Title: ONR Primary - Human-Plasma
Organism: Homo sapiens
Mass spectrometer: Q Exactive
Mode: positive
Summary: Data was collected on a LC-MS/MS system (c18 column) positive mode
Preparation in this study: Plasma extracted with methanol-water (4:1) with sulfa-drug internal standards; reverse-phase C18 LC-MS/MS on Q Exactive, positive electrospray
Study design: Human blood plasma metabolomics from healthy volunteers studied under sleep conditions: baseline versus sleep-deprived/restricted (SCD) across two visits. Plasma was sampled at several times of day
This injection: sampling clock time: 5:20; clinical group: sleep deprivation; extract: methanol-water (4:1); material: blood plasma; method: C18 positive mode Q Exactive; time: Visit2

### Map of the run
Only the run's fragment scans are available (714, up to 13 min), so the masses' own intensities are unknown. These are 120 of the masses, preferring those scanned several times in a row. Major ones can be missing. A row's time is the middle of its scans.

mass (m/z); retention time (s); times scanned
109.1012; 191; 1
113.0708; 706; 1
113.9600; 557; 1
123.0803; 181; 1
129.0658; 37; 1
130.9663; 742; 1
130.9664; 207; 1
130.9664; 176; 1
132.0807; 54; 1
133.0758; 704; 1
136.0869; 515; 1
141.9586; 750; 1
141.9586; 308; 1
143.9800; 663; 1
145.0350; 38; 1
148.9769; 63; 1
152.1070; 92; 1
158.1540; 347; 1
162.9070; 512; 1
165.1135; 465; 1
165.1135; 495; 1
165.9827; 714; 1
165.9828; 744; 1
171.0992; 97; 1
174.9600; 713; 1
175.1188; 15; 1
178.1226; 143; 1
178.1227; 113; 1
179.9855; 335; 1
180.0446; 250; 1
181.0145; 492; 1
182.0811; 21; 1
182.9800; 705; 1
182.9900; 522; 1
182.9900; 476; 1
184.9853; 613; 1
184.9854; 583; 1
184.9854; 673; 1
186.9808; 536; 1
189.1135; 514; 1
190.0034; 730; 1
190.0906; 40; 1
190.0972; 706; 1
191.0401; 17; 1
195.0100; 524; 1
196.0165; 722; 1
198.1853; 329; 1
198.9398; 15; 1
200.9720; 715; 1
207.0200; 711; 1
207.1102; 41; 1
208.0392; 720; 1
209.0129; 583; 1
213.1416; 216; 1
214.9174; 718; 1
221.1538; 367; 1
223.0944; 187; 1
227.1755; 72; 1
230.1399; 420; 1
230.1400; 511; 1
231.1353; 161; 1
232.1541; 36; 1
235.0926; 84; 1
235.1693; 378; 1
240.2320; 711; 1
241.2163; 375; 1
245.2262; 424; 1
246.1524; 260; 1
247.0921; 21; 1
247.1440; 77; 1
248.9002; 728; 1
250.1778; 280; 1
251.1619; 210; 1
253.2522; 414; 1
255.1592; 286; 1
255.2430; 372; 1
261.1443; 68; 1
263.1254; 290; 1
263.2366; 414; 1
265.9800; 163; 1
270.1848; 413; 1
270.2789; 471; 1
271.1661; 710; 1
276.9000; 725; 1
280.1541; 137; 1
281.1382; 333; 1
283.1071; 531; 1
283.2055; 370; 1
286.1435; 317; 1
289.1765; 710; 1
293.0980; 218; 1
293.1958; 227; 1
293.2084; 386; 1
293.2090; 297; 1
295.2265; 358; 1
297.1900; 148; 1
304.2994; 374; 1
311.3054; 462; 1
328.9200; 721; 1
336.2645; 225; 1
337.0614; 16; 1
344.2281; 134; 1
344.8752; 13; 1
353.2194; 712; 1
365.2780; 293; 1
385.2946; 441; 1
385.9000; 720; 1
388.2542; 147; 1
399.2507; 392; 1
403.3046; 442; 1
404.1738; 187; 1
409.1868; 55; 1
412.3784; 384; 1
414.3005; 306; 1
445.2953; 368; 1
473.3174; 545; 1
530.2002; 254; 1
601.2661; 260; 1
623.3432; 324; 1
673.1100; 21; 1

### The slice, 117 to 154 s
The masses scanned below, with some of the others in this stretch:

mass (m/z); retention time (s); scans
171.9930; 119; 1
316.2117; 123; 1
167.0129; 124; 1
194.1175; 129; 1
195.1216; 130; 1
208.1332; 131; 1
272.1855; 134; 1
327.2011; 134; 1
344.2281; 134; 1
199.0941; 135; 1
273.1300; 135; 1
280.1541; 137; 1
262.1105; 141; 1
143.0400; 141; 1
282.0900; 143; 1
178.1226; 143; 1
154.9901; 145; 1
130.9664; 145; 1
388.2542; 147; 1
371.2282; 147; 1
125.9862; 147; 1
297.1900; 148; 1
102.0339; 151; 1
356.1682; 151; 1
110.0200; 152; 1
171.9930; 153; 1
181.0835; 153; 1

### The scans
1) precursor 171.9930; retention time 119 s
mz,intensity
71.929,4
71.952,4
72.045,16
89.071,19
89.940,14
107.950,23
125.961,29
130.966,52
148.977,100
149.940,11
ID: Likely inorganic or metal-containing ion. Estimated probability 0.80.

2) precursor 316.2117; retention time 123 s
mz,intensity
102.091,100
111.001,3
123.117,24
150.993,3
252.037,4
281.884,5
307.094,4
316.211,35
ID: Tentative composition C16H30NO5+. Estimated probability 0.74.
Annotated peaks:
  316.211 = C16H30NO5+ precursor
  123.117 = C9H15+
  102.091 = C5H12NO+
Chance of each structure for C16H29NO5 [M+H]+:
  COC(=O)CCC(=O)OCCN1C(C)(C)CC(O)CC1(C)C 0.11
  C=C(CC(=O)OC)OOCCN1C(C)(C)CC(O)CC1(C)C 0.04
  not listed 0.85

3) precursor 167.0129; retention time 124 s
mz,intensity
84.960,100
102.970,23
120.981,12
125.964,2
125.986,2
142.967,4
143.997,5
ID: Likely inorganic or metal-containing ion. Estimated probability 0.80.

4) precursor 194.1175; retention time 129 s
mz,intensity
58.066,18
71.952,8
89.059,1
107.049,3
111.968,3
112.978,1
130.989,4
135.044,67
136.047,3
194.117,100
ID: C11H16NO2+; most likely C11H16NO2 as [M]+. No structure assigned. Estimated probability 0.81.
Annotated peaks:
  194.117 = C11H16NO2+ precursor
  135.044 = C8H7O2+ loss of C3H9N
  107.049 = C7H7O+ loss of C4H9NO
  58.066 = C3H8N+
Chance of each structure for C11H16NO2 [M]+:
  (4-carboxyphenyl)methyl-trimethylazanium, C[N+](C)(C)Cc1ccc(C(=O)O)cc1 0.48
  (3-carboxyphenyl)methyl-trimethylazanium, C[N+](C)(C)Cc1cccc(C(=O)O)c1 0.03
  not listed 0.49

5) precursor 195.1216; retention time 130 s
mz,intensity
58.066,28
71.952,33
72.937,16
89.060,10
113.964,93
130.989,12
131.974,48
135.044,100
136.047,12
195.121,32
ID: Tentative composition C11H16NO2+. What was isolated is the M+1 isotope of that ion.

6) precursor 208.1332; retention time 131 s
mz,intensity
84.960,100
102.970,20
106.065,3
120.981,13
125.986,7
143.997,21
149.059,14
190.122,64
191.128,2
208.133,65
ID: Composition C12H18NO2+; not identified further. A better scan would help confirm this. Much of the strong signal is not assigned to this ion.

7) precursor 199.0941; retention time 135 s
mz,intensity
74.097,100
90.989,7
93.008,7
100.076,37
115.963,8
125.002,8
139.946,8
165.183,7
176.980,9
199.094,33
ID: No annotation.

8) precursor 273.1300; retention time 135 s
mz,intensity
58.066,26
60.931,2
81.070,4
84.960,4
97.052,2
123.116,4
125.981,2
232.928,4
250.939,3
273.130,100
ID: Likely inorganic or metal-containing ion. A better scan would help confirm this. Estimated probability 0.76.

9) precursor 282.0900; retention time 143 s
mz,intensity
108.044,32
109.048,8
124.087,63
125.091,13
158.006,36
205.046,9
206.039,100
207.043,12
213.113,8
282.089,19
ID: Tentative formulas, best first: C12H16N3O3S+, score 0.13. Low-mass fragments fit 124.087 C6H10N3+, 108.044 C6H6NO+.

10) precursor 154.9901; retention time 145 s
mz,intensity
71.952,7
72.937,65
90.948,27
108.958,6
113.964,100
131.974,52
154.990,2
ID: Likely inorganic or metal-containing ion. Estimated probability 0.80.

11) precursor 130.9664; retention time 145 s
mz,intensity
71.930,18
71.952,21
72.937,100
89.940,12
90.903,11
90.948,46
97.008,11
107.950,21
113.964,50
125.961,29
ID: Likely inorganic or metal-containing ion. Estimated probability 0.80.

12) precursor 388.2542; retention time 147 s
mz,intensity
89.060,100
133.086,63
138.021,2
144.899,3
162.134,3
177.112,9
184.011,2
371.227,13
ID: [M+NH4]+ of C16H34O9, probably Octaethylene glycol, OCCOCCOCCOCCOCCOCCOCCOCCO. Estimated probability 0.90.
Annotated peaks:
  371.227 = C16H35O9+ loss of NH3
  177.112 = C8H17O4+
  133.086 = C6H13O3+
  89.060 = C4H9O2+
Chance of each structure for C16H34O9 [M+NH4]+:
  Octaethylene glycol, OCCOCCOCCOCCOCCOCCOCCOCCO 0.90
  not listed 0.10

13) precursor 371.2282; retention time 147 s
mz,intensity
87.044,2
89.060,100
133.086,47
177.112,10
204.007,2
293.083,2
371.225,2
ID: Appears at about the same time as scan 12, and the two masses fit one molecule, C16H34O9, as [M+NH4]+ there and [M+H]+ here. [M+H]+ of C16H34O9: Octaethylene glycol, OCCOCCOCCOCCOCCOCCOCCOCCO. Estimated probability 0.92.
Annotated peaks:
  371.225 = C16H35O9+ precursor
  177.112 = C8H17O4+
  133.086 = C6H13O3+
  89.060 = C4H9O2+
Chance of each structure for C16H34O9 [M+H]+:
  Octaethylene glycol, OCCOCCOCCOCCOCCOCCOCCOCCO 0.92
  not listed 0.08

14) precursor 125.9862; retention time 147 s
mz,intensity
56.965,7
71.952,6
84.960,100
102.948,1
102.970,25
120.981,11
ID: Probably not a sample metabolite as such: calcium adduct ion, CaC3H4NO2+. Estimated probability 0.65.

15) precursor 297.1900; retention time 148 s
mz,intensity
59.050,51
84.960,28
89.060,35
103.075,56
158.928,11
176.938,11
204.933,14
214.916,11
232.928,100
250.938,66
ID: C13H29O7+; most likely C13H28O7 as [M+H]+. No structure assigned. Much of the strong signal is not assigned to this ion.

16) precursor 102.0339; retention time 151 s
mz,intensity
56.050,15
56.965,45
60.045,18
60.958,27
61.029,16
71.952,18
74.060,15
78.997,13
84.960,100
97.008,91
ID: Not annotated.

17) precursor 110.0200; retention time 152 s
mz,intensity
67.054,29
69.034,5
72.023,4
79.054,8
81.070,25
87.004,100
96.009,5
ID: Likely inorganic or metal-containing ion. A better scan would help confirm this. Estimated probability 0.90.

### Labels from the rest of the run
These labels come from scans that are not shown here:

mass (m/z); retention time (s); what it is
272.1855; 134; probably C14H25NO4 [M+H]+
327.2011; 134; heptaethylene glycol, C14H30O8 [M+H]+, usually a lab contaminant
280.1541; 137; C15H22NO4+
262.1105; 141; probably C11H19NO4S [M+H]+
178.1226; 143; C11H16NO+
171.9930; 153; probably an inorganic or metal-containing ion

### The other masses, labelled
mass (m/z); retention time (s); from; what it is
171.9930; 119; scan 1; probably an inorganic or metal-containing ion
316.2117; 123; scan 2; tentatively C16H30NO5+
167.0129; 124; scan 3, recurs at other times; probably an inorganic or metal-containing ion (perhaps background, or a peak's tail)
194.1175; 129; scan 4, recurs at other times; probably C11H16NO2 [M]+ (perhaps background, or a peak's tail)
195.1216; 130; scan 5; perhaps an isotope peak of C11H16NO2+
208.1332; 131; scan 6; probably C12H18NO2+ (the spectrum may be mixed)
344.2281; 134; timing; probably [M+NH4]+ of the molecule that gives 327.2011 (heptaethylene glycol), usually a lab contaminant
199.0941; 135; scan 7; unknown
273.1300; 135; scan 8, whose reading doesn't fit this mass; unknown
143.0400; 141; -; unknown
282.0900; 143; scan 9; unknown
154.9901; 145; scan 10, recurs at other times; probably an inorganic or metal-containing ion (perhaps background, or a peak's tail)
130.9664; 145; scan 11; probably an inorganic or metal-containing ion
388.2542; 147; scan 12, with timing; probably [M+NH4]+ of the molecule that gives 371.2282 (Octaethylene glycol), usually a lab contaminant
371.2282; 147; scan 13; Octaethylene glycol, C16H34O9 [M+H]+, usually a lab contaminant
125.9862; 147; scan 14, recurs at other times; probably a calcium adduct ion (perhaps background, or a peak's tail)
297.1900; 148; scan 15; probably C13H28O7 [M+H]+ (the spectrum may be mixed)
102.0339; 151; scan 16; unknown
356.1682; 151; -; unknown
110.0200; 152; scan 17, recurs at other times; probably an inorganic or metal-containing ion (perhaps background, or a peak's tail)
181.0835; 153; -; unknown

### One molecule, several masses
- At 134 s, 2 masses probably come from one molecule, heptaethylene glycol (C14H30O8), usually a lab contaminant: 327.2011 [M+H]+ and 344.2281 [M+NH4]+.
- At 147 s, 2 masses probably come from one molecule, Octaethylene glycol (C16H34O9), usually a lab contaminant: 371.2282 [M+H]+ and 388.2542 [M+NH4]+.